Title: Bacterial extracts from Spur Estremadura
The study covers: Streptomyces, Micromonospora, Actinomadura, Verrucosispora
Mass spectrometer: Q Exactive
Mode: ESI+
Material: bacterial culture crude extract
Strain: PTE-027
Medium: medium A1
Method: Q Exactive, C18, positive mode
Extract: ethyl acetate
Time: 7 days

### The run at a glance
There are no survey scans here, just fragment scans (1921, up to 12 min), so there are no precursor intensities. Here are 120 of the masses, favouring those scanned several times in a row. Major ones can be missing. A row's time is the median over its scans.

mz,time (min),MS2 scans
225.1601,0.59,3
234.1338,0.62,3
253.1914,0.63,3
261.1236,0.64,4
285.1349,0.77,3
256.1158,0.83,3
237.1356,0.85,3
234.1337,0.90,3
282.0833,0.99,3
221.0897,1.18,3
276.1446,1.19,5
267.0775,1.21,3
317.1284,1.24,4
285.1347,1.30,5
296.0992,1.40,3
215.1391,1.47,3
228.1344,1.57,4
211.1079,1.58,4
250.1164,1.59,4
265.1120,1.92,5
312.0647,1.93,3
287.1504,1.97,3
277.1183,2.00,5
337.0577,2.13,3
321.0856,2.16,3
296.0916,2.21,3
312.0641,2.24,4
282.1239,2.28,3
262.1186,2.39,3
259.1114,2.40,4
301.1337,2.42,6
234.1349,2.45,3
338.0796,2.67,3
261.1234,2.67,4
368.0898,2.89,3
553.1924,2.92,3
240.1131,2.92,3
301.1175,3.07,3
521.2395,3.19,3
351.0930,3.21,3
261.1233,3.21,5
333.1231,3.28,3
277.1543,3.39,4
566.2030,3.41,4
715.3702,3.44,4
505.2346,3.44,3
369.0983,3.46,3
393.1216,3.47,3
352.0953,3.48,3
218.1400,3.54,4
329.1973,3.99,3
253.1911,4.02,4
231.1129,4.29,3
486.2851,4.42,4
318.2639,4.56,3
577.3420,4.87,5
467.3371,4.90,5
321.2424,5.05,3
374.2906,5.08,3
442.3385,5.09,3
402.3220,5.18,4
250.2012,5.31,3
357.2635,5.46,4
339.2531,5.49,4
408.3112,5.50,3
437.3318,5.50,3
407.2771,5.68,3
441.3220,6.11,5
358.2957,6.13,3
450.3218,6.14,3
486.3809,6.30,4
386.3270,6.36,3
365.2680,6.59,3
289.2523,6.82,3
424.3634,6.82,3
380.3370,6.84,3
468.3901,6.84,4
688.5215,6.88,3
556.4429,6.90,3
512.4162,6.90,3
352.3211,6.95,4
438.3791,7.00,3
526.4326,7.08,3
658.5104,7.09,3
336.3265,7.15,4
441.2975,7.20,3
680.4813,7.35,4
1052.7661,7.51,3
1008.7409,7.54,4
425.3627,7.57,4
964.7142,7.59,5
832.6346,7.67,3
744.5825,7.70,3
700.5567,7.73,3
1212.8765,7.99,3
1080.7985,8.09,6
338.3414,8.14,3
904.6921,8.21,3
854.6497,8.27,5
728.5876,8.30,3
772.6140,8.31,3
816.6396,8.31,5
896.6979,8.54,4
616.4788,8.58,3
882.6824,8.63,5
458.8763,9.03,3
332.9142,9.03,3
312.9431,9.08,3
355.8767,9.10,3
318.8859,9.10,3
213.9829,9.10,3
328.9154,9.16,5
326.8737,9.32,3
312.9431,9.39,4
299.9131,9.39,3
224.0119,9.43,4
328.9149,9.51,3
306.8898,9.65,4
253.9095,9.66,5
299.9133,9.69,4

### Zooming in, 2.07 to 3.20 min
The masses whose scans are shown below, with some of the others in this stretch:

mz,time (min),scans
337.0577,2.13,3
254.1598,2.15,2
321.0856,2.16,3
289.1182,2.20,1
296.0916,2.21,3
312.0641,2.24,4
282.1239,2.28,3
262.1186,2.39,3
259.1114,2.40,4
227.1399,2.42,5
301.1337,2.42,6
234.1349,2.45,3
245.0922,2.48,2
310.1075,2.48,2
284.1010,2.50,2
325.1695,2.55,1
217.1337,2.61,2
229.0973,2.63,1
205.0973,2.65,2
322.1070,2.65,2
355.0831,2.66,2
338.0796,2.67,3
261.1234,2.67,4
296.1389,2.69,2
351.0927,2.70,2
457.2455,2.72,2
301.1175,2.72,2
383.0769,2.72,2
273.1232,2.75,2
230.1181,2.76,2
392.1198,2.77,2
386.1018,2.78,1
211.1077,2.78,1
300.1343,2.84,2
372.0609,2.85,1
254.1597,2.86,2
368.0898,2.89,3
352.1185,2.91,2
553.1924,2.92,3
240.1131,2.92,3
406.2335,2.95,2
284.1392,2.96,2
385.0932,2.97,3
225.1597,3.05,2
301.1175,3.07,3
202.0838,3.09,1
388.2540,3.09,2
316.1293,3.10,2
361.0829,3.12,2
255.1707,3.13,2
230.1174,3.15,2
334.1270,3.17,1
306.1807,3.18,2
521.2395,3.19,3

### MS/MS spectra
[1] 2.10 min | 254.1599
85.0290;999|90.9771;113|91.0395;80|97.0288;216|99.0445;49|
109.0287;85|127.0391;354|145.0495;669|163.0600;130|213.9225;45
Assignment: Ion C10H24NO6+, likely [M+NH4]+ of C10H20O6; structure open. Estimated probability 0.99.
Ranked candidates for C10H20O6 [M+NH4]+: Butyl-a-glucopyranoside, CCCCOC1OC(CO)C(O)C(O)C1O 15%; 2-butan-2-yloxy-6-(hydroxymethyl)oxane-3,4,5-triol, CCC(C)OC1OC(CO)C(O)C(O)C1O 9%; 2-(hydroxymethyl)-6-(2-methylpropoxy)oxane-3,4,5-triol, CC(C)COC1OC(CO)C(O)C(O)C1O 7%; n-butyl-beta-d-fructopyranoside, CCCCOC1(CO)OCC(O)C(O)C1O 3%; something else 66%
Peak formulas, by exact mass: 85.0290 C4H5O2+; 91.0395 C3H7O3+; 97.0288 C5H5O2+; 99.0445 C5H7O2+; 109.0287 C6H5O2+; 127.0391 C6H7O3+

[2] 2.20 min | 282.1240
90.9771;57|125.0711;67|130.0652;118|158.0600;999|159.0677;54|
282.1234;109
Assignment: Ion C16H16N3O2+, likely [M+H]+ of C16H15N3O2; structure open. Estimated probability 0.99. Class: Quinolines and derivatives.
Peak formulas, by exact mass: 125.0711 C6H9N2O+; 130.0652 C9H8N+; 158.0600 C10H8NO+; 282.1234 C16H16N3O2+ precursor

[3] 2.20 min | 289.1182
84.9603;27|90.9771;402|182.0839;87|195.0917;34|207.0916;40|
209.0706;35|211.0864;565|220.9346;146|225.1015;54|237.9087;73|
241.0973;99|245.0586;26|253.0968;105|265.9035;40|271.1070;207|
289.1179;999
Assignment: Ion C15H17N2O4+, likely [M+H]+ of C15H16N2O4; structure open. Estimated probability 0.98.
Ranked candidates for C15H16N2O4 [M+H]+: OCC(O)C(O)C(O)c1nccc2c1[nH]c1ccccc12 (in silico) 11%; something else 89%
Peak formulas, by exact mass: 182.0839 C12H10N2+•; 195.0917 C13H11N2+ loss of C2H6O4; 207.0916 C14H11N2+; 209.0706 C13H9N2O+; 211.0864 C13H11N2O+ loss of C2H6O3; 225.1015 C14H13N2O+ loss of CH2O2 + H2O; 241.0973 C14H13N2O2+ loss of CH4O2; 253.0968 C15H13N2O2+ loss of 2 H2O; 271.1070 C15H15N2O3+ loss of H2O; 289.1179 C15H17N2O4+ precursor

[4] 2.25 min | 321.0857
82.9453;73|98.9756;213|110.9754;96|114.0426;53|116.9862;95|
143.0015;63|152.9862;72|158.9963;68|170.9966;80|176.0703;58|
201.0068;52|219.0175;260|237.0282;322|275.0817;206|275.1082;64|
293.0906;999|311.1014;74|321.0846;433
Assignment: Likely metal adduct ion. Estimated probability 0.86.

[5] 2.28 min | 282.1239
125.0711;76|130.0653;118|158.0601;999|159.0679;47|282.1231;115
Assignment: Ion C16H16N3O2+, likely [M+H]+ of C16H15N3O2; structure open. Estimated probability 0.99. Class: Quinolines and derivatives.
Peak formulas, by exact mass: 125.0711 C6H9N2O+; 130.0653 C9H8N+; 158.0601 C10H8NO+; 282.1231 C16H16N3O2+ precursor

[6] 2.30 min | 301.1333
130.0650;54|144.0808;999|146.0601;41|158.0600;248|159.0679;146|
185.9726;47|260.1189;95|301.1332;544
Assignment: Ion C20H17N2O+, likely [M+H]+ of C20H16N2O; structure open. Estimated probability 0.76.
Ranked candidates for C20H16N2O [M+H]+: OC(Cc1ccnc2ccccc12)c1ccnc2ccccc12 (in silico) 10%; something else 90%
Peak formulas, by exact mass: 130.0650 C9H8N+; 144.0808 C10H10N+; 146.0601 C9H8NO+; 158.0600 C10H8NO+; 159.0679 C10H9NO+•; 301.1332 C20H17N2O+ precursor

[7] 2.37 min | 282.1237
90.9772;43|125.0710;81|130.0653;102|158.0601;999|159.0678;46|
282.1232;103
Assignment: Ion C16H16N3O2+, likely [M+H]+ of C16H15N3O2; structure open. Estimated probability 0.99.
Peak formulas, by exact mass: 125.0710 C6H9N2O+; 130.0653 C9H8N+; 158.0601 C10H8NO+; 282.1232 C16H16N3O2+ precursor

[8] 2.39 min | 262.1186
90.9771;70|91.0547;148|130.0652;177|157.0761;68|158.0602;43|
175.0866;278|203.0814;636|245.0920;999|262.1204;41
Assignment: The ion is C13H16N3O3+. Estimated probability 1.00.
Peak formulas, by exact mass: 91.0547 C7H7+; 130.0652 C9H8N+; 157.0761 C10H9N2+; 158.0602 C10H8NO+; 175.0866 C10H11N2O+ loss of C3H5NO2; 203.0814 C11H11N2O2+ loss of C2H5NO; 245.0920 C13H13N2O3+ loss of NH3; 262.1204 C13H16N3O3+ precursor

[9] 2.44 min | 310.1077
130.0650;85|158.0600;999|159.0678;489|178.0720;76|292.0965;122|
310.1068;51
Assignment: Ion C18H16NO4+, likely [M+H]+ of C18H15NO4; structure open. Estimated probability 0.94.
Peak formulas, by exact mass: 130.0650 C9H8N+; 158.0600 C10H8NO+; 159.0678 C10H9NO+•; 292.0965 C18H14NO3+ loss of H2O; 310.1068 C18H16NO4+ precursor

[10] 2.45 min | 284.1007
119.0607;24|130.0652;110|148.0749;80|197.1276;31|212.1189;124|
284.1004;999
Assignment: The ion is C13H15N3NaO3+. This ion alone may not settle the call. Estimated probability 0.98.
Peak formulas, by exact mass: 119.0607 C7H7N2+; 130.0652 C9H8N+; 148.0749 C9H10NO+; 284.1004 C13H15N3NaO3+ precursor

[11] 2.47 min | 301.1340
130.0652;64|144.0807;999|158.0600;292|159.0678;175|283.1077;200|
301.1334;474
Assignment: Ion C20H17N2O+, likely [M+H]+ of C20H16N2O; structure open. Estimated probability 0.76.
Ranked candidates for C20H16N2O [M+H]+: OC(Cc1ccnc2ccccc12)c1ccnc2ccccc12 (in silico) 10%; something else 90%
Peak formulas, by exact mass: 130.0652 C9H8N+; 144.0807 C10H10N+; 158.0600 C10H8NO+; 159.0678 C10H9NO+•; 301.1334 C20H17N2O+ precursor

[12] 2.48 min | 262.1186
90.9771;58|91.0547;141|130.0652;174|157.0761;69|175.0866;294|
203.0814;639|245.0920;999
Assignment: The ion is C13H16N3O3+. Estimated probability 1.00.
Peak formulas, by exact mass: 91.0547 C7H7+; 130.0652 C9H8N+; 157.0761 C10H9N2+; 175.0866 C10H11N2O+ loss of C3H5NO2; 203.0814 C11H11N2O2+ loss of C2H5NO; 245.0920 C13H13N2O3+ loss of NH3

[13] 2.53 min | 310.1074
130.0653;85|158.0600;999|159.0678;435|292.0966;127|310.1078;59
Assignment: Ion C18H16NO4+, likely [M+H]+ of C18H15NO4; structure open. Estimated probability 0.94.
Peak formulas, by exact mass: 130.0653 C9H8N+; 158.0600 C10H8NO+; 159.0678 C10H9NO+•; 292.0966 C18H14NO3+ loss of H2O; 310.1078 C18H16NO4+ precursor

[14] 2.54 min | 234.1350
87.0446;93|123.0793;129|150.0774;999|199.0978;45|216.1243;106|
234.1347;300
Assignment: Ion C11H16N5O+, likely [M+H]+ of C11H15N5O; structure open. Estimated probability 0.97. Class: Imidazopyrimidines.
Peak formulas, by exact mass: 123.0793 C6H9N3+•; 150.0774 C6H8N5+ loss of C5H8O; 199.0978 C11H11N4+ loss of H2O + NH3; 216.1243 C11H14N5+ loss of H2O; 234.1347 C11H16N5O+ precursor

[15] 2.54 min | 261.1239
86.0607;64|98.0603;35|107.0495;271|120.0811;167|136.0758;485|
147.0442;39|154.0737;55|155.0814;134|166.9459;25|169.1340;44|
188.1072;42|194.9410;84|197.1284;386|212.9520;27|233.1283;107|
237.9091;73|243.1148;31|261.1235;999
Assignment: The ion is C14H17N2O3+. Estimated probability 1.00.
Peak formulas, by exact mass: 86.0607 C4H8NO+; 98.0603 C5H8NO+; 107.0495 C7H7O+; 120.0811 C8H10N+; 136.0758 C8H10NO+; 147.0442 C9H7O2+; 154.0737 C7H10N2O2+•; 155.0814 C7H11N2O2+; 188.1072 C12H14NO+ loss of C2H3NO2; 233.1283 C13H17N2O2+ loss of CO; 261.1235 C14H17N2O3+ precursor

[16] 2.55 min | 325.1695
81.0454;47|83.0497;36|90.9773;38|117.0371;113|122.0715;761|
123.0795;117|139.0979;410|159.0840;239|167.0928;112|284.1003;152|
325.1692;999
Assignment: By mass alone: 139.0979 C6H11N4+, 81.0454 C4H5N2+. Tentative formulas, best first: C15H25N4O2S+ 0.45.

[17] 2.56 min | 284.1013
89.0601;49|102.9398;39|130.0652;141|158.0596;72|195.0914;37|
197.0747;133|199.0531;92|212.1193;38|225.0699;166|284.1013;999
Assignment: Tentative composition C13H15N3NaO3+. This ion alone may not settle the call.

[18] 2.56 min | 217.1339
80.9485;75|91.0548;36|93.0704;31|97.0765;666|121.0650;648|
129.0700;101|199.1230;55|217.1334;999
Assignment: The ion is C13H17N2O+. Estimated probability 0.99.
Peak formulas, by exact mass: 91.0548 C7H7+; 93.0704 C7H9+; 97.0765 C5H9N2+; 121.0650 C8H9O+ loss of C5H8N2; 129.0700 C10H9+ loss of C3H8N2O; 199.1230 C13H15N2+ loss of H2O; 217.1334 C13H17N2O+ precursor

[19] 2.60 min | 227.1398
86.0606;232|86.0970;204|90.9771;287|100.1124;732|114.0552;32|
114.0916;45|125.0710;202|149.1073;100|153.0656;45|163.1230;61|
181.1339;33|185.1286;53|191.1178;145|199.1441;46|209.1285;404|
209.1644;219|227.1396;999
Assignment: Ion C11H19N2O3+, likely [M+H]+ of C11H18N2O3; structure open. Estimated probability 0.98.
Peak formulas, by exact mass: 86.0606 C4H8NO+; 86.0970 C5H12N+; 100.1124 C6H14N+; 114.0552 C5H8NO2+; 114.0916 C6H12NO+; 125.0710 C6H9N2O+; 149.1073 C9H13N2+ loss of C2H6O3; 153.0656 C7H9N2O2+ loss of C4H10O; 163.1230 C10H15N2+ loss of CH2O2 + H2O; 181.1339 C10H17N2O+ loss of CH2O2; 185.1286 C9H17N2O2+ loss of C2H2O; 191.1178 C11H15N2O+ loss of 2 H2O; 199.1441 C10H19N2O2+ loss of CO; 209.1285 C11H17N2O2+ loss of H2O; 227.1396 C11H19N2O3+ precursor

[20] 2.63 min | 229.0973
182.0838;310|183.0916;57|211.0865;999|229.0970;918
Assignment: Ion C13H13N2O2+, likely [M+H]+ of C13H12N2O2; structure open. Estimated probability 0.91.
Ranked candidates for C13H12N2O2 [M+H]+: 2-(2-aminoanilino)benzoic acid, Nc1ccccc1Nc1ccccc1C(=O)O 18%; 1-(9H-pyrido[3,4-b]indol-1-yl)ethane-1,2-diol, OCC(O)c1nccc2c1[nH]c1ccccc12 9%; 9-amino-1,2-dihydroacridine-1,2-diol, Nc1c2c(nc3ccccc13)C=CC(O)C2O 9%; something else 64%
Peak formulas, by exact mass: 182.0838 C12H10N2+•; 183.0916 C12H11N2+ loss of CH2O2; 211.0865 C13H11N2O+ loss of H2O; 229.0970 C13H13N2O2+ precursor

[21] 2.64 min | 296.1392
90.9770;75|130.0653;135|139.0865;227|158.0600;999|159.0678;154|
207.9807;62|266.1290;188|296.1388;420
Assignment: Ion C17H18N3O2+, likely [M+H]+ of C17H17N3O2; structure open. Estimated probability 0.85. Class: Quinolines and derivatives.
Peak formulas, by exact mass: 130.0653 C9H8N+; 139.0865 C7H11N2O+; 158.0600 C10H8NO+; 159.0678 C10H9NO+•; 266.1290 C16H16N3O+ loss of CH2O; 296.1388 C17H18N3O2+ precursor

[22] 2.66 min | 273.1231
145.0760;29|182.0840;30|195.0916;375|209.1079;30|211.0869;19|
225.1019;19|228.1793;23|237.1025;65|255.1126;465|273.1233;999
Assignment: Ion C15H17N2O3+, likely [M+H]+ of C15H16N2O3; structure open. Estimated probability 0.96. Class: Harmala alkaloids.
Ranked candidates for C15H16N2O3 [M+H]+: OCC(O)C(O)Cc1nccc2c1[nH]c1ccccc12 (in silico) 19%; 4-(9H-Pyrido[3,4-b]indol-1-yl)-1,2,4-butanetriol, OCC(O)CC(O)c1nccc2c1[nH]c1ccccc12 4%; something else 77%
Peak formulas, by exact mass: 145.0760 C9H9N2+; 195.0916 C13H11N2+ loss of C2H6O3; 209.1079 C14H13N2+ loss of CH2O2 + H2O; 211.0869 C13H11N2O+ loss of C2H6O2; 225.1019 C14H13N2O+ loss of CH4O2; 237.1025 C15H13N2O+ loss of 2 H2O; 255.1126 C15H15N2O2+ loss of H2O; 273.1233 C15H17N2O3+ precursor

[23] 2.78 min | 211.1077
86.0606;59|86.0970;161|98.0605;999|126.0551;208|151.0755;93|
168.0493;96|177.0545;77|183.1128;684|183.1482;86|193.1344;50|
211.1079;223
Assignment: Ion C10H15N2O3+, likely [M+H]+ of C10H14N2O3; structure open. Estimated probability 0.84.
Ranked candidates for C10H14N2O3 [M+H]+: O=CN1CCCC1C(=O)N1CCCC1=O (in silico) 13%; Cyclic-Pro-hyp, O=C1C2CC(O)CN2C(=O)C2CCCN12 6%; something else 81%
Peak formulas, by exact mass: 86.0606 C4H8NO+; 86.0970 C5H12N+; 98.0605 C5H8NO+; 126.0551 C6H8NO2+ loss of C4H7NO; 151.0755 C9H11O2+ loss of CH4N2O; 183.1128 C9H15N2O2+ loss of CO; 211.1079 C10H15N2O3+ precursor

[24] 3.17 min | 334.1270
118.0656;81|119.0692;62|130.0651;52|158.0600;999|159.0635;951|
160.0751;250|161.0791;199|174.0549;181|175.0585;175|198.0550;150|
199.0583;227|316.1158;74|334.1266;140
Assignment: Tentative composition C20H17N2O3+. What was isolated is the M+1 isotope of that ion. Estimated probability 0.65.

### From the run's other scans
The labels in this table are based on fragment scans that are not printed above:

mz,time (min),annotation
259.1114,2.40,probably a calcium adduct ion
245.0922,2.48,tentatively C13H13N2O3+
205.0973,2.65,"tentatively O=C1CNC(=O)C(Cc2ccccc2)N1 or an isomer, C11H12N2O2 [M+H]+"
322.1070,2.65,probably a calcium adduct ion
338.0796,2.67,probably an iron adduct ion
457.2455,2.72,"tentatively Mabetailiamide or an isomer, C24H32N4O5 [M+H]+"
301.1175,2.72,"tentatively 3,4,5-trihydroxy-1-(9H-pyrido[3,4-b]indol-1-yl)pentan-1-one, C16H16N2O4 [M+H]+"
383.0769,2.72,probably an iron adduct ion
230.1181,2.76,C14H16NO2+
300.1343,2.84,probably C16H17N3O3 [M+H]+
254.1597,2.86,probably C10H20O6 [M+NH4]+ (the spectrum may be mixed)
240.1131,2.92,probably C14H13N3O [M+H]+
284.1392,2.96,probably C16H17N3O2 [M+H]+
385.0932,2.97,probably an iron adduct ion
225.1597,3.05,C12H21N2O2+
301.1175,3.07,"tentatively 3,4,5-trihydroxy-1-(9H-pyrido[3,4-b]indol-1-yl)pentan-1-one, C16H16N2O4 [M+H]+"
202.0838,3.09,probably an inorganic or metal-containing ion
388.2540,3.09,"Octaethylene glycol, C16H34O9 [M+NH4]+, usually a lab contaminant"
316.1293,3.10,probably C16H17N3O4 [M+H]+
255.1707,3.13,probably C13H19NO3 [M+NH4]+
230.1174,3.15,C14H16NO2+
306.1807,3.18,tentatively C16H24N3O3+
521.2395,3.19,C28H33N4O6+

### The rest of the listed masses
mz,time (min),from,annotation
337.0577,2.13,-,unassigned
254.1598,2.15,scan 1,probably C10H20O6 [M+NH4]+
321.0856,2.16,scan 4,probably a metal adduct ion
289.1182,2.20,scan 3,probably C15H16N2O4 [M+H]+
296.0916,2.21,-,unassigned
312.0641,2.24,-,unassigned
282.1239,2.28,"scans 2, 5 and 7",probably C16H15N3O2 [M+H]+
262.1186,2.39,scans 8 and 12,C13H16N3O3+
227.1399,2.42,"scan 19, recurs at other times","probably C11H18N2O3 [M+H]+ (perhaps background, or a peak's tail)"
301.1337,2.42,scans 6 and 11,probably C20H16N2O [M+H]+
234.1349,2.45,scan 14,probably C11H15N5O [M+H]+
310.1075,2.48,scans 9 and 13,probably C18H15NO4 [M+H]+
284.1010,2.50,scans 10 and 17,probably C13H15N3NaO3+
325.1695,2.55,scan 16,unassigned
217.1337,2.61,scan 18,C13H17N2O+
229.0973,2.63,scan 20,probably C13H12N2O2 [M+H]+
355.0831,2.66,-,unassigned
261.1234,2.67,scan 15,C14H17N2O3+
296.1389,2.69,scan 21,probably C17H17N3O2 [M+H]+
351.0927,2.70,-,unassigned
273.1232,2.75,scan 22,probably C15H16N2O3 [M+H]+
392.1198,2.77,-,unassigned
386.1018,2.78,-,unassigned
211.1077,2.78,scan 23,probably C10H14N2O3 [M+H]+
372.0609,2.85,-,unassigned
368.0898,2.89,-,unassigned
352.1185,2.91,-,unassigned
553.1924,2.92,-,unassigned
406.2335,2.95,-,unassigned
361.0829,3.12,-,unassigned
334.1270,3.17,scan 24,perhaps an isotope peak of C20H17N2O3+